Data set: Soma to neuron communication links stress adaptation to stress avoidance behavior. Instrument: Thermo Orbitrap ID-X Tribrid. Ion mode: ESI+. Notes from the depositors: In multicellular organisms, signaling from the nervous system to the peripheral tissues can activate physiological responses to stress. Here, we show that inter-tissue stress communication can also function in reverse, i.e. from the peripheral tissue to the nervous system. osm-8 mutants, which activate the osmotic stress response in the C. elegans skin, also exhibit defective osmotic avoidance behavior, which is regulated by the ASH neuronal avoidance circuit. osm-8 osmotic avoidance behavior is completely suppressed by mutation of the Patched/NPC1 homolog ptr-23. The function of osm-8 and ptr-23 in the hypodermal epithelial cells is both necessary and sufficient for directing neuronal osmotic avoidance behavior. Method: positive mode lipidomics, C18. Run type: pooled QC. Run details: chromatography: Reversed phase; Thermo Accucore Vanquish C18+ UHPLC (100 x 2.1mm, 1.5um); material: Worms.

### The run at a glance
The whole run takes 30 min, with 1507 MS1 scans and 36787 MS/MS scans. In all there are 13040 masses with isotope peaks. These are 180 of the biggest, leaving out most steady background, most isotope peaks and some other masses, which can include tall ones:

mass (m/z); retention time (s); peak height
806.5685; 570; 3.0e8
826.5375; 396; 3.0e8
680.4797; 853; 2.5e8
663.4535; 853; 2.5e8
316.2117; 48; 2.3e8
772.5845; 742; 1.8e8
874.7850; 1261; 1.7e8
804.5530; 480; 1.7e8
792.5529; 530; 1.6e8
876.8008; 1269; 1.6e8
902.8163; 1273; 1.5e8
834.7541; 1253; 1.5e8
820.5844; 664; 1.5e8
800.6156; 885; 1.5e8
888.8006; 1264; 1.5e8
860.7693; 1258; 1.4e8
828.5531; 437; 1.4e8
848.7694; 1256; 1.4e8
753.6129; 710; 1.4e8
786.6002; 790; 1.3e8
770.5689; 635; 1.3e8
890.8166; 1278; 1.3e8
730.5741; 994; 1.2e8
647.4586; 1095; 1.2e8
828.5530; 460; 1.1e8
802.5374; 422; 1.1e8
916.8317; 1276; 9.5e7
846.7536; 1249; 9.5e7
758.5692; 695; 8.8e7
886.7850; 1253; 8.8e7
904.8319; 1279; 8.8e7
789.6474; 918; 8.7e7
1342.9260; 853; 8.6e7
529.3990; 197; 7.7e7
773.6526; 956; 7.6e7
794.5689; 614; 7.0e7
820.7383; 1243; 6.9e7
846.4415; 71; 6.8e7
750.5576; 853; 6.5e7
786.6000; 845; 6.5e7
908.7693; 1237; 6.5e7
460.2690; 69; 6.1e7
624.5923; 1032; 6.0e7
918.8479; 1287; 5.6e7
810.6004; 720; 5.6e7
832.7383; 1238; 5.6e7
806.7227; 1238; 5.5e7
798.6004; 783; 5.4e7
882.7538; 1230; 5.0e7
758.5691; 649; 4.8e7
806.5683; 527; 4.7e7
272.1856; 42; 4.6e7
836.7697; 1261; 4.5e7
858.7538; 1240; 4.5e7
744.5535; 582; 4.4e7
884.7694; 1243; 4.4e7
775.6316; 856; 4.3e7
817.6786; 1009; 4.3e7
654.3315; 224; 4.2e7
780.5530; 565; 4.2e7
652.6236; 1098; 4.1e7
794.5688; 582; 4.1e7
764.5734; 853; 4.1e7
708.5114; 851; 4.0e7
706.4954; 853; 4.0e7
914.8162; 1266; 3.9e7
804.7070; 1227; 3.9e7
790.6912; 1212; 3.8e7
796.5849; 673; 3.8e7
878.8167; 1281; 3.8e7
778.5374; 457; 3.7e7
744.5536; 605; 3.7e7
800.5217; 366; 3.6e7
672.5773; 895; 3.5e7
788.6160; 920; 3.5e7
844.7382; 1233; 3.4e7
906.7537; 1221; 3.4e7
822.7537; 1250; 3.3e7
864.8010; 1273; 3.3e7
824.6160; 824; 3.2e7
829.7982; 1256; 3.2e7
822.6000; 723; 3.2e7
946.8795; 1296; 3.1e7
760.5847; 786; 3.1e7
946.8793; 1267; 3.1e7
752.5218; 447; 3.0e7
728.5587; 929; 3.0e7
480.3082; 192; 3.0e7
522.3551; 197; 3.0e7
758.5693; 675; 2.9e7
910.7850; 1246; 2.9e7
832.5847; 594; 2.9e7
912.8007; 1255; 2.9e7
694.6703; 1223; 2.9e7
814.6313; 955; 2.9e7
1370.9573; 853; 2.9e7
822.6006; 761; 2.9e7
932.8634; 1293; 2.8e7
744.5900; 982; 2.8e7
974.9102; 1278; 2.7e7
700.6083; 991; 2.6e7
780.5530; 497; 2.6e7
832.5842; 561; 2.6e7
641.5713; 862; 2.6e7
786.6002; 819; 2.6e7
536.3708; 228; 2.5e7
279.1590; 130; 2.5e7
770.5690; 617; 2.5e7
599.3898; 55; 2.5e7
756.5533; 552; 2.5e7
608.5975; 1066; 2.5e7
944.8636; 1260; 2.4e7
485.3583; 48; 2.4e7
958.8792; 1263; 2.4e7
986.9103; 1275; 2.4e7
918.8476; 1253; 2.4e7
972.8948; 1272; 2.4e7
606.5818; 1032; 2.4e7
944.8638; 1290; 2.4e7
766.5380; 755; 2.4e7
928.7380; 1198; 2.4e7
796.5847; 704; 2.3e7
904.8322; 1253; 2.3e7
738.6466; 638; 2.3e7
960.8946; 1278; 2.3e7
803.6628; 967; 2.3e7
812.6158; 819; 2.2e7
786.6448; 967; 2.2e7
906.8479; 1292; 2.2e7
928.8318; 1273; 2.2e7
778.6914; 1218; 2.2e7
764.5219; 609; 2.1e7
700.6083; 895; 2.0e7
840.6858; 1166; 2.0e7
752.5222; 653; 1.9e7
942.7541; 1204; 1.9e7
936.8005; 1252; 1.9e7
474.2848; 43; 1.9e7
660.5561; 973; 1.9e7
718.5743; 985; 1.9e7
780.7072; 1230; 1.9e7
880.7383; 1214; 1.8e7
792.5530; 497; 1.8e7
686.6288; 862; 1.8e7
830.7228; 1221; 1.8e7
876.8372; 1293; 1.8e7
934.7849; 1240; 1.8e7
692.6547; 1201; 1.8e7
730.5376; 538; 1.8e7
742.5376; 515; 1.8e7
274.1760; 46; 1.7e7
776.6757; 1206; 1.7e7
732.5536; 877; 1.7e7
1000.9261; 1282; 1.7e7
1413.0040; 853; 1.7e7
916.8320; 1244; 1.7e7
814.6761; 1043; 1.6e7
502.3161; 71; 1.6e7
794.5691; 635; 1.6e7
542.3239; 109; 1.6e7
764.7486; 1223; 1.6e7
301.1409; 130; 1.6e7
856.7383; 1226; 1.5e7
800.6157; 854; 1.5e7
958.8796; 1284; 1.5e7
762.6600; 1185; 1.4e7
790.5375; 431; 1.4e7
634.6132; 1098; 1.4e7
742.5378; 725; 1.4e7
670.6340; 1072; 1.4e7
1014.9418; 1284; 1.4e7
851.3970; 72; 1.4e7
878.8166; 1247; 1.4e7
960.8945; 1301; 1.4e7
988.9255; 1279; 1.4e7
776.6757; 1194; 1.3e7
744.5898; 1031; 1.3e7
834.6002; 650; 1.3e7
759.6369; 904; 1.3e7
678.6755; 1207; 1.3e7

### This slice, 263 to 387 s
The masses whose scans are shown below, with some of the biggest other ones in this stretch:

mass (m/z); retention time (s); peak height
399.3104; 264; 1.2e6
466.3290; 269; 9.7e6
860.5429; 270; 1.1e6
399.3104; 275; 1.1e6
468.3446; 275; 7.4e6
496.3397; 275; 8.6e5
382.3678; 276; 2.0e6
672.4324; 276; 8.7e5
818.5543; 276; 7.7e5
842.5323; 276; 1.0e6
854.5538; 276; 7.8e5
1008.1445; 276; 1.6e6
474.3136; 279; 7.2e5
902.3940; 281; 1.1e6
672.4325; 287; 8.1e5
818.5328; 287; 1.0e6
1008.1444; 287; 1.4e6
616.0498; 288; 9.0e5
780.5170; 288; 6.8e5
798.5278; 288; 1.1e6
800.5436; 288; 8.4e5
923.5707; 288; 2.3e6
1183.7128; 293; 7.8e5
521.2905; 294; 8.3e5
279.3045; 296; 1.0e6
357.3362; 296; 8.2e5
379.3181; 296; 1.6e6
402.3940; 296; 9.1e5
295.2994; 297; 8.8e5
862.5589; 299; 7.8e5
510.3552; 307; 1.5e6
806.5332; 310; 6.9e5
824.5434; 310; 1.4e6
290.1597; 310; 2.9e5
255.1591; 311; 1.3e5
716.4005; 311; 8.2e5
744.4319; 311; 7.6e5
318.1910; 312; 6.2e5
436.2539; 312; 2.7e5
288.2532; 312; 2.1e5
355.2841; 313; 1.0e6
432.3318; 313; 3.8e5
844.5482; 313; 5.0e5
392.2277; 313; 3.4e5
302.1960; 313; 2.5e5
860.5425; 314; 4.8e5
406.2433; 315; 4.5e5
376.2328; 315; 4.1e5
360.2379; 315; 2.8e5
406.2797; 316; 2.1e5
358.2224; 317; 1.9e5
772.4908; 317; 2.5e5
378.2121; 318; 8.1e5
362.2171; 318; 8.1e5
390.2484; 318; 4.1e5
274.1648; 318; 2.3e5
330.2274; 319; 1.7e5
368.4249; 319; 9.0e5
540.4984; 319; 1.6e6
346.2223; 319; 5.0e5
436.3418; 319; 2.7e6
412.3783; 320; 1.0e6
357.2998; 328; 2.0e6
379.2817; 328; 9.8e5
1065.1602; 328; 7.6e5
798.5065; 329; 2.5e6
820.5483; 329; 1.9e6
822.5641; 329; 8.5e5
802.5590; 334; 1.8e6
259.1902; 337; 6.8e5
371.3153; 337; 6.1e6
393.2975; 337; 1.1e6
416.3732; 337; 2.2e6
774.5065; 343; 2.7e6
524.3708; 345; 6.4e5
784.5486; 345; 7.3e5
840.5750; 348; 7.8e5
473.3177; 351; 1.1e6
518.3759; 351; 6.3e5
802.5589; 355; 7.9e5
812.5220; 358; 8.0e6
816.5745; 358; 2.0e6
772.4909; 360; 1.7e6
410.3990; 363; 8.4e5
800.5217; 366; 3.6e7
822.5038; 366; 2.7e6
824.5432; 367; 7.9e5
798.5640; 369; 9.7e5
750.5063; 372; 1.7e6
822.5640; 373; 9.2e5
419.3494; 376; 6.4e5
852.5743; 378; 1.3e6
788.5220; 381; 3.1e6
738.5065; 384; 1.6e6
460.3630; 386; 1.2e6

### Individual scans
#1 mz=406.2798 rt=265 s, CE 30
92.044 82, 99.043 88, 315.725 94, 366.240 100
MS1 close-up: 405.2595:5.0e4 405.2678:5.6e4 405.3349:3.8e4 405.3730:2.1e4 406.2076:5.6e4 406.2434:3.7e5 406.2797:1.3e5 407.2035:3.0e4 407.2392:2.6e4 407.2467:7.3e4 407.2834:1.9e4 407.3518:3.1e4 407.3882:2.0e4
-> Ion formula probably C20H40NO7+. This scan alone may not settle the call. Much of the strong signal is not assigned to this ion. The spectrum may be mixed.

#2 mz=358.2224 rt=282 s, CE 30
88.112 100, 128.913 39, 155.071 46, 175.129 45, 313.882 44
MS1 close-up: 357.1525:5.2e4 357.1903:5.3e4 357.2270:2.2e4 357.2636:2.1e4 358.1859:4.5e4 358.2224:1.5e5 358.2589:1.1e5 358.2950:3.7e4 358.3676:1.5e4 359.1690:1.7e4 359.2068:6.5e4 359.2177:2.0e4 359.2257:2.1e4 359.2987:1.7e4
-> Ion formula probably C18H32NO6+. This scan alone may not settle the call. The spectrum may be mixed.
Annotated peaks: 155.071 = C8H11O3+ | 88.112 = C5H14N+

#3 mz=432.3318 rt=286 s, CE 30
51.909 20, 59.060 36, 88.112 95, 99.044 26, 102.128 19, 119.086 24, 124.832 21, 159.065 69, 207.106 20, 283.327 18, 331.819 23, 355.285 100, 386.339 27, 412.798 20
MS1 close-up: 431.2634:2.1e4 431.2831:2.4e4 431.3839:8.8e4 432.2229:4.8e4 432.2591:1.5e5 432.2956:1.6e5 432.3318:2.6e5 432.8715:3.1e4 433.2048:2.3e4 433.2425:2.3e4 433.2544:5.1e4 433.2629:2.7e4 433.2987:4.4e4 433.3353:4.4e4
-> Ion formula C23H46NO6+; adduct and structure open. The spectrum may be mixed.

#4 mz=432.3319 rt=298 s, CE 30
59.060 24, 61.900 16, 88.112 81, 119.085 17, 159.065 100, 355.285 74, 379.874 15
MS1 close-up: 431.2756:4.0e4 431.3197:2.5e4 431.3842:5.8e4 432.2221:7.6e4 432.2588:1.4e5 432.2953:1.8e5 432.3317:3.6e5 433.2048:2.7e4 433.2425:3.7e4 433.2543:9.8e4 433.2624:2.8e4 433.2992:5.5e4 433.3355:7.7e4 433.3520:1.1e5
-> Ion formula C23H46NO6+; adduct and structure open.
Annotated peaks: 159.065 = C7H11O4+ | 119.085 = C9H11+

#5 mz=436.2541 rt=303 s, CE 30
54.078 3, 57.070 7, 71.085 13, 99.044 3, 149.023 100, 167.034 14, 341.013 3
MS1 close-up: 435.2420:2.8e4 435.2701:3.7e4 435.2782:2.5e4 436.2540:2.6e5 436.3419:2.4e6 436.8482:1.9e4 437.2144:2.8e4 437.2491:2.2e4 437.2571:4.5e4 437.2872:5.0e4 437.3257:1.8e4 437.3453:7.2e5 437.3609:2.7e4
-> Fragments with one fitting formula: 71.085 C5H11+, 57.070 C4H9+. The spectrum may be mixed.

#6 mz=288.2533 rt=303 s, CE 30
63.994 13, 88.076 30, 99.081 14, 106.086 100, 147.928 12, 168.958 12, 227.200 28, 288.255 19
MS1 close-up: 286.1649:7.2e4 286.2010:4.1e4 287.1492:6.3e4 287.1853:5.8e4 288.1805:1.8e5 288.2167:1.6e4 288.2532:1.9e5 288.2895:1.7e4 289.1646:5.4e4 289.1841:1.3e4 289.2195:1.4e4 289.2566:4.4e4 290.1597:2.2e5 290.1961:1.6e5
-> Lauryl diethanolamide, CCCCCCCCCCCC(=O)N(CCO)CCO or a close isomer (C16H33NO3, [M+H]+). Class: Fatty Acyls.
Annotated peaks: 288.255 = C16H34NO3+ precursor | 227.200 = C14H27O2+ loss of C2H7NO | 106.086 = C4H12NO2+ | 99.081 = C6H11O+ | 88.076 = C4H10NO+
Candidates for C16H33NO3 [M+H]+, with the chance of each: Lauryl diethanolamide, CCCCCCCCCCCC(=O)N(CCO)CCO (15%) | other (85%)

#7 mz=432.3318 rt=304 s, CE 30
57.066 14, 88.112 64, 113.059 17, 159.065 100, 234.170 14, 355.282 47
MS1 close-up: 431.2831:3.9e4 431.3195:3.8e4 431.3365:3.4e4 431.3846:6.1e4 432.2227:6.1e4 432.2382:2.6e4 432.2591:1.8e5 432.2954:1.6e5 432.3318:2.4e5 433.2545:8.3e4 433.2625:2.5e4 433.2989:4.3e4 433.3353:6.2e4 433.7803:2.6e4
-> Ion formula C23H46NO6+; adduct and structure open.
Annotated peaks: 234.170 = C11H24NO4+ | 159.065 = C7H11O4+ | 113.059 = C6H9O2+

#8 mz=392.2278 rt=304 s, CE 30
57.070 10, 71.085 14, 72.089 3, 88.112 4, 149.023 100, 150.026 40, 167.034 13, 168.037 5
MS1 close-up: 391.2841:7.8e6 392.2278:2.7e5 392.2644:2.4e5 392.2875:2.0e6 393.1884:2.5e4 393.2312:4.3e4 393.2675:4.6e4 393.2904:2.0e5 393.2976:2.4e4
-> Ion formula probably C18H34NO8+. Another ion of the same compound would help confirm this. The spectrum may be mixed.
Annotated peaks: 167.034 = C8H7O4+ | 149.023 = C8H5O3+ | 71.085 = C5H11+ | 57.070 = C4H9+

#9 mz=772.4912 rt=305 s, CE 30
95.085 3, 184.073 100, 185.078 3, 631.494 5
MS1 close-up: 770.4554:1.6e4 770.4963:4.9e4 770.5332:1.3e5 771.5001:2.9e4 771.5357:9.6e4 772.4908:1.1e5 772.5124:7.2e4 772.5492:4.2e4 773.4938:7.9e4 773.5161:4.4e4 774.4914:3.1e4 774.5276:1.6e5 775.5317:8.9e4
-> A weak lead: PC 36:9, C44H70NO8P, [M+H]+. The spectrum may be mixed.
Annotated peaks: 184.073 = C5H15NO4P+

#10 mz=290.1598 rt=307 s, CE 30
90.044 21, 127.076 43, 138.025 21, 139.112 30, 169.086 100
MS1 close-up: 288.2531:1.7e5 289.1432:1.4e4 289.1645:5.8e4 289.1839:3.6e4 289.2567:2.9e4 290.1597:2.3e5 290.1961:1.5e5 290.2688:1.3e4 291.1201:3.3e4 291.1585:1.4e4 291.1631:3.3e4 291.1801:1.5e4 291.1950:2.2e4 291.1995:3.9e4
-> Ion formula C13H24NO6+; adduct and structure open.
Annotated peaks: 169.086 = C9H13O3+ | 139.112 = C9H15O+ | 127.076 = C7H11O2+
Candidates for C13H23NO6 [M+H]+, with the chance of each: diethyl 2-[(2S)-4-methyl-1-nitropentan-2-yl]propanedioate, CCOC(=O)C(C(=O)OCC)C(CC(C)C)C[N+](=O)[O-] (26%) | other (74%)

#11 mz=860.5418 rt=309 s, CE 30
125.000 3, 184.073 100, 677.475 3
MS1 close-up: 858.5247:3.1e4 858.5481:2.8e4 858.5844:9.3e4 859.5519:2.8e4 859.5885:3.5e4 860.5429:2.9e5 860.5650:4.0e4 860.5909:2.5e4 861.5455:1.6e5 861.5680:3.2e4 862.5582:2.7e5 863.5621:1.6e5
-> Ion formula C46H80NNaO10P+; adduct and structure open. Another ion of the same compound would help confirm this.

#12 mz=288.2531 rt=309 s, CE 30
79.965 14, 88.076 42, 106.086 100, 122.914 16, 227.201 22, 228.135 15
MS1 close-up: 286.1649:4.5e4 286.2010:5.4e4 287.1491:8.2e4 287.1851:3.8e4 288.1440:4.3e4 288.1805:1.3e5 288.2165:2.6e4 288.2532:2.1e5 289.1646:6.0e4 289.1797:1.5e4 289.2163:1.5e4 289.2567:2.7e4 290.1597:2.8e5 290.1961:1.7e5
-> Lauryl diethanolamide, CCCCCCCCCCCC(=O)N(CCO)CCO or a close isomer (C16H33NO3, [M+H]+). Class: Fatty Acyls.
Annotated peaks: 106.086 = C4H12NO2+ | 88.076 = C4H10NO+
Candidates for C16H33NO3 [M+H]+, with the chance of each: Lauryl diethanolamide, CCCCCCCCCCCC(=O)N(CCO)CCO (16%) | other (84%)

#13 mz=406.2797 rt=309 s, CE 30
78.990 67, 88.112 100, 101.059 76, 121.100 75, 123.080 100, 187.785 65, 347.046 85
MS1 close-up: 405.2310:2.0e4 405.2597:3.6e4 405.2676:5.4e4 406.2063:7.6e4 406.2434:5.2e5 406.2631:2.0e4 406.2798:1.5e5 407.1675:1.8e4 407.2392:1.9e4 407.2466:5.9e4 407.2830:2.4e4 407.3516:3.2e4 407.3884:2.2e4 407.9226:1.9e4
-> Ion formula probably C20H40NO7+. This scan alone may not settle the call. The spectrum may be mixed.
Annotated peaks: 123.080 = C8H11O+ | 121.100 = C9H13+ | 101.059 = C5H9O2+ | 88.112 = C5H14N+

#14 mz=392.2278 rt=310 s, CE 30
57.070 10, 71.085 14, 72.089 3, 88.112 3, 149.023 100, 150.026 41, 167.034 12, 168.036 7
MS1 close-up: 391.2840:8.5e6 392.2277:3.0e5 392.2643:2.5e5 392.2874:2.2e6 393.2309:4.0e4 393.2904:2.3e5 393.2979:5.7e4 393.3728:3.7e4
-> Ion formula probably C18H34NO8+. Another ion of the same compound would help confirm this. The spectrum may be mixed.
Annotated peaks: 167.034 = C8H7O4+ | 149.023 = C8H5O3+ | 71.085 = C5H11+ | 57.070 = C4H9+

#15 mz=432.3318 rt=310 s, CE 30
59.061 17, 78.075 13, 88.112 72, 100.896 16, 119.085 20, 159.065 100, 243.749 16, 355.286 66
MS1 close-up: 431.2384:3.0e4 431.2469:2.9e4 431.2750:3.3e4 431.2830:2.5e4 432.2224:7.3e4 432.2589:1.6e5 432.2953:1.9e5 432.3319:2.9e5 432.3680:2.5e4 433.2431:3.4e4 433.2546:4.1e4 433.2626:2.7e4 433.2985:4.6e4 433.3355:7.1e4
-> Ion formula C23H46NO6+; adduct and structure open. This scan alone may not settle the call. The spectrum may be mixed.
Annotated peaks: 159.065 = C7H11O4+ | 119.085 = C9H11+

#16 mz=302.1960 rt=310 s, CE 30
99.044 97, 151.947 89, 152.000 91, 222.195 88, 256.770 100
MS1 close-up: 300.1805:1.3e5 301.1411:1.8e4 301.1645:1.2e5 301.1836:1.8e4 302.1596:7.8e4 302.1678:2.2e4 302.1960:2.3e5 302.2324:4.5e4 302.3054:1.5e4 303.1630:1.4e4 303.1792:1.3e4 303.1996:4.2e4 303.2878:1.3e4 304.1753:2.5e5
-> Ion formula C15H28NO5+; adduct and structure open. This scan alone may not settle the call. Much of the strong signal is not assigned to this ion.

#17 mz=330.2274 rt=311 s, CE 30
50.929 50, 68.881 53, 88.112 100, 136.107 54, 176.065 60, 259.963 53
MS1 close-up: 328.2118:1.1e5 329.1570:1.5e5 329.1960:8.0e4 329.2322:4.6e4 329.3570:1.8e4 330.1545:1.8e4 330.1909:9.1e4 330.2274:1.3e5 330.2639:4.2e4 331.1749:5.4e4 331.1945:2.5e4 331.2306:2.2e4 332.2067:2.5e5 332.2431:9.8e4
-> Ion formula C17H32NO5+; adduct and structure open. Much of the strong signal is not assigned to this ion. The spectrum may be mixed.

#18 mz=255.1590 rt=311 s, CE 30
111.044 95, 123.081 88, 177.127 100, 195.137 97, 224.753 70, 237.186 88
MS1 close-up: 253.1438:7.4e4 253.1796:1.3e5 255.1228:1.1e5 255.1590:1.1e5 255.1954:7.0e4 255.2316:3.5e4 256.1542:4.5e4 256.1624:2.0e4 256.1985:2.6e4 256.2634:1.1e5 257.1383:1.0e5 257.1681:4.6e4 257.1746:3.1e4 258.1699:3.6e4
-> Ion formula probably C14H23O4+. The spectrum may be mixed.
Annotated peaks: 195.137 = C12H19O2+ loss of C2H4O2 | 177.127 = C12H17O+ loss of C2H6O3 | 123.081 = C8H11O+ | 111.044 = C6H7O2+

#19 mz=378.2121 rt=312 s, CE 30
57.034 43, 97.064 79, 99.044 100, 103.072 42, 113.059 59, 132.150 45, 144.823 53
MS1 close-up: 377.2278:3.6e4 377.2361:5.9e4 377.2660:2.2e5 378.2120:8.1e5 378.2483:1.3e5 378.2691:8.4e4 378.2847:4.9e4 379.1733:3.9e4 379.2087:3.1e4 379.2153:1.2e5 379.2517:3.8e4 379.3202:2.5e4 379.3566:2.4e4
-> Ion C17H32NO8+, likely [M+NH4]+ of C17H28O8; structure open. This scan alone may not settle the call.
Annotated peaks: 113.059 = C6H9O2+ | 99.044 = C5H7O2+ | 97.064 = C6H9O+ | 57.034 = C3H5O+
Candidates for C17H28O8 [M+NH4]+, with the chance of each: C(OCC(COCC1CO1)(COCC1CO1)COCC1CO1)C1CO1 (34%) | CCC(=O)OCC(COC(=O)CC)(COC(=O)CC)COC(=O)CC (5%) | other (61%)

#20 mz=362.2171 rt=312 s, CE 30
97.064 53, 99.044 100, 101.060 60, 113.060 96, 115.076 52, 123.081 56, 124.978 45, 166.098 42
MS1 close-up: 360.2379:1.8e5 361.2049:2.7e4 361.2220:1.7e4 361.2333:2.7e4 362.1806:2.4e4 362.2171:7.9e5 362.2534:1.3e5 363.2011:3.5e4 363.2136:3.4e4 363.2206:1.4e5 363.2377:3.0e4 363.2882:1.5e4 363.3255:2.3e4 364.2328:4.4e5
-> Ion formula C17H32NO7+; adduct and structure open.
Annotated peaks: 166.098 = C10H14O2+• | 123.081 = C8H11O+ | 115.076 = C6H11O2+ | 113.060 = C6H9O2+ | 101.060 = C5H9O2+ | 99.044 = C5H7O2+ | 97.064 = C6H9O+
Candidates for C17H28O7 [M+NH4]+, with the chance of each: [6-oxo-6-(2-prop-2-enoyloxyethoxy)hexyl] 6-hydroxyhexanoate, C=CC(=O)OCCOC(=O)CCCCCOC(=O)CCCCCO (11%) | C=CC(=O)OCCCOC(C1COC(C)(C)O1)C1COC(C)(C)O1 (4%) | other (85%)

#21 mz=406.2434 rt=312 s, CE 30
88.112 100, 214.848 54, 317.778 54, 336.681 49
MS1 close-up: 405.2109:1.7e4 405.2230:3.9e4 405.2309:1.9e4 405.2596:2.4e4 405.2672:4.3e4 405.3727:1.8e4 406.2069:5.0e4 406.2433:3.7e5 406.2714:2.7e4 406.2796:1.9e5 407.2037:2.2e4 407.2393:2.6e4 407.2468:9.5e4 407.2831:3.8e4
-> Ion formula probably C19H36NO8+. This scan alone may not settle the call. Much of the strong signal is not assigned to this ion.

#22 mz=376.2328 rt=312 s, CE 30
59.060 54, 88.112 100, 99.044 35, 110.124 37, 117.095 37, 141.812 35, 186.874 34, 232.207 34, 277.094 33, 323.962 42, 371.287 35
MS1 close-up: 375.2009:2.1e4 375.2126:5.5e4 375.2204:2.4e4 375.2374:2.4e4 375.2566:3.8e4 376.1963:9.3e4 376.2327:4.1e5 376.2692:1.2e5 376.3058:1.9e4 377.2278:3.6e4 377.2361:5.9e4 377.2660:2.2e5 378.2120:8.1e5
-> Ion formula probably C18H34NO7+. This scan alone may not settle the call. Much of the strong signal is not assigned to this ion.

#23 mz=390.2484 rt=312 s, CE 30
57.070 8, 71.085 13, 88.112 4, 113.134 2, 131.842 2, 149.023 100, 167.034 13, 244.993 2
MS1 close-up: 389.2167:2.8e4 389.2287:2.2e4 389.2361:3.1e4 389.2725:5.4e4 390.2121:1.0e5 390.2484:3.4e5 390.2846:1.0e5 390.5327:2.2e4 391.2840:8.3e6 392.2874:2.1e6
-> Fragments with one fitting formula: 71.085 C5H11+, 57.070 C4H9+.

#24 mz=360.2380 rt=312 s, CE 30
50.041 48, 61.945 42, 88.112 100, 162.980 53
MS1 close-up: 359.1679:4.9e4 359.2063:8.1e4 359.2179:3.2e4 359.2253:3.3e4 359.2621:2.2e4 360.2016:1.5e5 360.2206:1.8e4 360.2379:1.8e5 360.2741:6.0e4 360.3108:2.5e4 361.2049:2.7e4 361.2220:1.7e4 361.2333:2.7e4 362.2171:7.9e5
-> Ion formula C18H34NO6+; adduct and structure open. This scan alone may not settle the call. Much of the strong signal is not assigned to this ion. The spectrum may be mixed.

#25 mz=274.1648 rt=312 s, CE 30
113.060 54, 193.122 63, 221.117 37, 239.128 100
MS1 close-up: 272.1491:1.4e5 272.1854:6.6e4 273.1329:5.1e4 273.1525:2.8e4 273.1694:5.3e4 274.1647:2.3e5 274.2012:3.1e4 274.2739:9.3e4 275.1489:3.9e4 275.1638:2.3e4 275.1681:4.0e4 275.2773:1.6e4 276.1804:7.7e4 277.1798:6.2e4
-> Ion formula C13H24NO5+; adduct and structure open.
Annotated peaks: 239.128 = C13H19O4+ loss of H2O + NH3 | 221.117 = C13H17O3+ loss of 2 H2O + NH3 | 193.122 = C12H17O2+ | 113.060 = C6H9O2+

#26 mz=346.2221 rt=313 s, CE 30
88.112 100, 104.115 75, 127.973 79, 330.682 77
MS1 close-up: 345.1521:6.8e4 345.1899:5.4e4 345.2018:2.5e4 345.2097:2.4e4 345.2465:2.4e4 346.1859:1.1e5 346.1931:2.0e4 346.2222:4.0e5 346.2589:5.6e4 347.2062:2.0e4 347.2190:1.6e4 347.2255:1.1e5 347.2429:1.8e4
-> Ion formula probably C17H32NO6+. This scan alone may not settle the call.
Annotated peaks: 127.973 = C4O5+• | 88.112 = C5H14N+
Candidates for C17H28O6 [M+NH4]+, with the chance of each: CCCCCCCCCCC(C(=O)O)C1(C(=O)O)CCC(=O)O1 (21%) | other (79%)

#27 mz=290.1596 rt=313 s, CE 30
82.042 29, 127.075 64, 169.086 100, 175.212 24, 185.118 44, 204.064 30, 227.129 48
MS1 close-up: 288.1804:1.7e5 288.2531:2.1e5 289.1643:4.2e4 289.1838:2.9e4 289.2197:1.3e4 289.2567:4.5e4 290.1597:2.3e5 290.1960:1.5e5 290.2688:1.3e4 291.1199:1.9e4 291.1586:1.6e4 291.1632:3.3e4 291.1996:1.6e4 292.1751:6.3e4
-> Ion C13H24NO6+, likely [M+NH4]+ of C13H20O6; structure open.
Annotated peaks: 185.118 = C10H17O3+ | 169.086 = C9H13O3+ | 127.075 = C7H11O2+

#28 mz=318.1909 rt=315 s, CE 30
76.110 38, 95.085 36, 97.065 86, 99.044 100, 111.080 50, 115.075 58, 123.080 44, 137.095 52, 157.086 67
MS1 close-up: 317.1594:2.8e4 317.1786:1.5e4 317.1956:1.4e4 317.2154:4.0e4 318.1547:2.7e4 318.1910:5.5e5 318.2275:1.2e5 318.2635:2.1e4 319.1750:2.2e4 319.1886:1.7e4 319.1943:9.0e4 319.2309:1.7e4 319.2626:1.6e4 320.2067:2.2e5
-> Ion formula probably C15H28NO6+.
Annotated peaks: 157.086 = C8H13O3+ | 137.095 = C9H13O+ | 123.080 = C8H11O+ | 115.075 = C6H11O2+ | 111.080 = C7H11O+ | 99.044 = C5H7O2+ | 97.065 = C6H9O+ | 95.085 = C7H11+

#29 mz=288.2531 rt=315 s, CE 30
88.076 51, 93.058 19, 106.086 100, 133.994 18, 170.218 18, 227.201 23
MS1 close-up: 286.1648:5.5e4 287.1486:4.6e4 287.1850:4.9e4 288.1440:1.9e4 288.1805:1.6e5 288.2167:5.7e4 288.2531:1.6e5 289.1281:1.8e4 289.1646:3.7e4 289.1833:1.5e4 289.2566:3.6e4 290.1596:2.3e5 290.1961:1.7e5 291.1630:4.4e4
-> Lauryl diethanolamide, CCCCCCCCCCCC(=O)N(CCO)CCO or a close isomer (C16H33NO3, [M+H]+). Class: Fatty Acyls.
Annotated peaks: 227.201 = C14H27O2+ loss of C2H7NO | 106.086 = C4H12NO2+ | 93.058 = C6H7N+• | 88.076 = C4H10NO+
Candidates for C16H33NO3 [M+H]+, with the chance of each: Lauryl diethanolamide, CCCCCCCCCCCC(=O)N(CCO)CCO (15%) | other (85%)

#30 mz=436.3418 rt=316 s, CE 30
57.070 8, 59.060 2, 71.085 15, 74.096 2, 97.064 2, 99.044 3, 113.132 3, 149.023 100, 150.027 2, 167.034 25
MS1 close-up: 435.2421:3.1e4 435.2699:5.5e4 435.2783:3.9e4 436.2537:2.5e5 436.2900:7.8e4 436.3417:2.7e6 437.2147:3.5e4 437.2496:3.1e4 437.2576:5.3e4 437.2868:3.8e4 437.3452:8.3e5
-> Ion C26H46NO4+, likely [M+NH4]+ of C26H42O4; structure open. Class: Benzene and substituted derivatives.
Annotated peaks: 167.034 = C8H7O4+ | 149.023 = C8H5O3+ | 71.085 = C5H11+ | 57.070 = C4H9+

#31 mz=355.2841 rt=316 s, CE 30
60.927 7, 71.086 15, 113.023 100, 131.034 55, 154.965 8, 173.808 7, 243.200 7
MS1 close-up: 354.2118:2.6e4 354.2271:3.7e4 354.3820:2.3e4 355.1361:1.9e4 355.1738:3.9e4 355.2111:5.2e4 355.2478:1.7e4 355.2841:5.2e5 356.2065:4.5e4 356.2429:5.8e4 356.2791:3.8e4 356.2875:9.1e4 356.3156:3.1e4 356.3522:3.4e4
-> Ion C21H39O4+, likely [M+H]+ of C21H38O4; structure open.
Annotated peaks: 131.034 = C5H7O4+ | 113.023 = C5H5O3+ | 71.086 = C5H11+

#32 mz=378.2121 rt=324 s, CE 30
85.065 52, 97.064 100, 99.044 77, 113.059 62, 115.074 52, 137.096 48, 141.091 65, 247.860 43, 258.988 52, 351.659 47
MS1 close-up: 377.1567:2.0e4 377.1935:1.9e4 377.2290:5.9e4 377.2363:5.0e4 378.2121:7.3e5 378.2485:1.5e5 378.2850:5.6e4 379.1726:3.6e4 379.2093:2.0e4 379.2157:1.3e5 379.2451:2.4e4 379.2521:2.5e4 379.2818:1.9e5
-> Ion C17H32NO8+, likely [M+NH4]+ of C17H28O8; structure open. This scan alone may not settle the call.
Annotated peaks: 141.091 = C8H13O2+ | 137.096 = C9H13O+ | 115.074 = C6H11O2+ | 113.059 = C6H9O2+ | 99.044 = C5H7O2+ | 97.064 = C6H9O+ | 85.065 = C5H9O+
Candidates for C17H28O8 [M+NH4]+, with the chance of each: C(OCC(COCC1CO1)(COCC1CO1)COCC1CO1)C1CO1 (34%) | CCC(=O)OCC(COC(=O)CC)(COC(=O)CC)COC(=O)CC (5%) | other (61%)

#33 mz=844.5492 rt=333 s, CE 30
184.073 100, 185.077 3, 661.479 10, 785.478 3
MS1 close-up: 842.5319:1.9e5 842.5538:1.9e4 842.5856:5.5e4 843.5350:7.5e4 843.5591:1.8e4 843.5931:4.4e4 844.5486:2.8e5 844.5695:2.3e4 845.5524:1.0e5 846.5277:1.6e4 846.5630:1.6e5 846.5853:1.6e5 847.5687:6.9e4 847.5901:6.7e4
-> Ion formula probably C46H80NNaO9P+. Another ion of the same compound would help confirm this.

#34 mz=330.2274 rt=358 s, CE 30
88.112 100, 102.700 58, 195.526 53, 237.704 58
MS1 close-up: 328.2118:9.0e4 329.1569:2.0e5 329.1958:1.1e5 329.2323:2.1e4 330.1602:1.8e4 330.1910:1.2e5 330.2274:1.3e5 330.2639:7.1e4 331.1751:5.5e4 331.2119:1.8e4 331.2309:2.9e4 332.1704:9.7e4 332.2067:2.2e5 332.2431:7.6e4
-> Ion formula probably C17H32NO5+. This scan alone may not settle the call. Much of the strong signal is not assigned to this ion. The spectrum may be mixed.

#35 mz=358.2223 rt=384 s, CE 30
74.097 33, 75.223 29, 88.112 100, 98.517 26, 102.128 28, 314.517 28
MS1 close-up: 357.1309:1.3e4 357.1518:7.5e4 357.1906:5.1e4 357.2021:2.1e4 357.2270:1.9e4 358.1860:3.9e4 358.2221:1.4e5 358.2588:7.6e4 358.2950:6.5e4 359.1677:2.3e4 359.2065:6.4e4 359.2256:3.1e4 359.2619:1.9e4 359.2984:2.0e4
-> Ion formula probably C18H32NO6+. Another ion of the same compound would help confirm this. The spectrum may be mixed.
Annotated peaks: 102.128 = C6H16N+ | 88.112 = C5H14N+ | 74.097 = C4H12N+

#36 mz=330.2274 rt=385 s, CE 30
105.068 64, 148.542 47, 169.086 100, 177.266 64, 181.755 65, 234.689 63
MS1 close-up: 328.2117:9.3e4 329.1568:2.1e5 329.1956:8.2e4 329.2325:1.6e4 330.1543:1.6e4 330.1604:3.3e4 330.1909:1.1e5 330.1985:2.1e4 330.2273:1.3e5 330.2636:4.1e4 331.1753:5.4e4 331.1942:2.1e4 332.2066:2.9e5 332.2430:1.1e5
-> Ion formula probably C17H32NO5+. This scan alone may not settle the call. Much of the strong signal is not assigned to this ion. The spectrum may be mixed.

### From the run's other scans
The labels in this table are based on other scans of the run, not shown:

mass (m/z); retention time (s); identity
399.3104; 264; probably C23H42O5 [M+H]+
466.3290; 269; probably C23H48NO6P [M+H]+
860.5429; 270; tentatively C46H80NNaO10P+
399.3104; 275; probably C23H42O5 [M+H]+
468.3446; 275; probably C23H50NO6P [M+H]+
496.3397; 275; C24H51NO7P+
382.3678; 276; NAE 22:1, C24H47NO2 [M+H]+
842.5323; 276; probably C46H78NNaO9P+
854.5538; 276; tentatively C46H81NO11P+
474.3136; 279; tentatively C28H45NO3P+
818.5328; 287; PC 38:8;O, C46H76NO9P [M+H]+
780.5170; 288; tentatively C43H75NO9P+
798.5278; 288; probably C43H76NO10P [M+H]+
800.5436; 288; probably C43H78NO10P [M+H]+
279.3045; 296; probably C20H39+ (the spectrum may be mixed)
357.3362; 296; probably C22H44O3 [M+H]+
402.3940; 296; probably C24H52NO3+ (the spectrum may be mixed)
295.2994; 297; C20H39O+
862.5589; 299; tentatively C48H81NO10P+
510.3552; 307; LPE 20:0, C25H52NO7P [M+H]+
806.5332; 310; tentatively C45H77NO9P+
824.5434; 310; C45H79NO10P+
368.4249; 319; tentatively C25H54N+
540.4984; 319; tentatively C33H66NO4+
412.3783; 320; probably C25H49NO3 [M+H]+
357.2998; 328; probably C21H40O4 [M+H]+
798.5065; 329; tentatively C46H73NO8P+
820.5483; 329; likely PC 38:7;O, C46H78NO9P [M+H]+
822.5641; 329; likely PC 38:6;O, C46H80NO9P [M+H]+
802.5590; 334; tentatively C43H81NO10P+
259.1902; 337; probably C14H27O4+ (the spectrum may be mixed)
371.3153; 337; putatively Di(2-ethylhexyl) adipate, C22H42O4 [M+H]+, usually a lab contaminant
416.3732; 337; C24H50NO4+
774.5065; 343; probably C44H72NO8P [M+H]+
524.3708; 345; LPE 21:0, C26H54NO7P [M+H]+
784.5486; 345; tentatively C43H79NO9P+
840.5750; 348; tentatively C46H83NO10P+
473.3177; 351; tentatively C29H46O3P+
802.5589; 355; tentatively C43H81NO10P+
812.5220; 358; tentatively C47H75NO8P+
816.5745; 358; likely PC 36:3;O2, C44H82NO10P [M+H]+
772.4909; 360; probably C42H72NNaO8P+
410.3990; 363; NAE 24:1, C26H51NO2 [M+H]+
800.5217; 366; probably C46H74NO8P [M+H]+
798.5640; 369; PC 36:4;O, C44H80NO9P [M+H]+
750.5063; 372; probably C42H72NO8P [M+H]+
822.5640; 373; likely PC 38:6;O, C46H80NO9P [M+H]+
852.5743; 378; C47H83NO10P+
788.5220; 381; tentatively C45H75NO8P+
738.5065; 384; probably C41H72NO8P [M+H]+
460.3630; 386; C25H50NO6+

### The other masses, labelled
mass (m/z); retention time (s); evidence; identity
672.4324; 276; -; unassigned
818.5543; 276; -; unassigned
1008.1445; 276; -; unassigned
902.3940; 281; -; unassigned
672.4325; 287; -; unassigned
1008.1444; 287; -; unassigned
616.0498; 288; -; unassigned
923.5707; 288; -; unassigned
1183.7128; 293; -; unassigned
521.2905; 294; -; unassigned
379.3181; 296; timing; probably [M+Na]+ of the molecule that gives 357.3362 (C22H44O3)
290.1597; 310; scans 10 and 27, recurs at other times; probably C13H20O6 [M+NH4]+ (perhaps background, or a peak's tail)
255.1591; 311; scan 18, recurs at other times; tentatively C14H23O4+ (the spectrum may be mixed) (perhaps background, or a peak's tail)
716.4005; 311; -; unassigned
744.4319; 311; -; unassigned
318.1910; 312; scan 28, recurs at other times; tentatively C15H28NO6+ (perhaps background, or a peak's tail)
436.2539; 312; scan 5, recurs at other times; unassigned (perhaps background, or a peak's tail)
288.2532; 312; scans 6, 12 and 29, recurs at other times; Lauryl diethanolamide or an isomer, C16H33NO3 [M+H]+, usually a lab contaminant (perhaps background, or a peak's tail)
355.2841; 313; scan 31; probably C21H38O4 [M+H]+
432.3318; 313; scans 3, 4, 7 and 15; probably C23H46NO6+ (the spectrum may be mixed)
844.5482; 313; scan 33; tentatively C46H80NNaO9P+
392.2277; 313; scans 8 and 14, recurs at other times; tentatively C18H34NO8+ (the spectrum may be mixed) (perhaps background, or a peak's tail)
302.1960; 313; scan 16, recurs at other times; probably C15H28NO5+ (the spectrum may be mixed) (perhaps background, or a peak's tail)
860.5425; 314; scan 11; probably C46H80NNaO10P+
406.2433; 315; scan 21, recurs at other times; tentatively C19H36NO8+ (the spectrum may be mixed) (perhaps background, or a peak's tail)
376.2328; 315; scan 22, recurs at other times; tentatively C18H34NO7+ (the spectrum may be mixed) (perhaps background, or a peak's tail)
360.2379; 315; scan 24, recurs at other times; probably C18H34NO6+ (the spectrum may be mixed) (perhaps background, or a peak's tail)
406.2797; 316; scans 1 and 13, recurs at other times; tentatively C20H40NO7+ (the spectrum may be mixed) (perhaps background, or a peak's tail)
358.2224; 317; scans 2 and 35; tentatively C18H32NO6+ (the spectrum may be mixed)
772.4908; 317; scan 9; tentatively PC 36:9, C44H70NO8P [M+H]+ (the spectrum may be mixed)
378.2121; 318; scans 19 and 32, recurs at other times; probably C17H28O8 [M+NH4]+ (perhaps background, or a peak's tail)
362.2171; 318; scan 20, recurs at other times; C17H32NO7+ (perhaps background, or a peak's tail)
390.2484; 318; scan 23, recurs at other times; unassigned (perhaps background, or a peak's tail)
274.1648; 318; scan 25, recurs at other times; C13H24NO5+ (perhaps background, or a peak's tail)
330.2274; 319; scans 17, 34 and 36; probably C17H32NO5+ (the spectrum may be mixed)
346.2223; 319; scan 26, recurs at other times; tentatively C17H32NO6+ (perhaps background, or a peak's tail)
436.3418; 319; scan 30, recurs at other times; probably C26H42O4 [M+NH4]+ (perhaps background, or a peak's tail)
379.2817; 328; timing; probably [M+Na]+ of the molecule that gives 357.2998 (C21H40O4)
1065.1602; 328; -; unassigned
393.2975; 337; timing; probably [M+Na]+ of the molecule that gives 371.3153 (putatively Di(2-ethylhexyl) adipate), usually a lab contaminant
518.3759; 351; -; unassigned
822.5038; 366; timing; probably [M+Na]+ of the molecule that gives 800.5217 (C46H74NO8P)
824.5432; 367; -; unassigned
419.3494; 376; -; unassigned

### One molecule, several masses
- At 296 s, 2 masses probably come from one molecule, C22H44O3: 357.3362 [M+H]+ and 379.3181 [M+Na]+.
- At 328 s, 2 masses probably come from one molecule, C21H40O4: 357.2998 [M+H]+ and 379.2817 [M+Na]+.
- At 337 s, 2 masses probably come from one molecule, putatively Di(2-ethylhexyl) adipate (C22H42O4), usually a lab contaminant: 371.3153 [M+H]+ and 393.2975 [M+Na]+.
- At 366 s, 2 masses probably come from one molecule, C46H74NO8P: 800.5217 [M+H]+ and 822.5038 [M+Na]+.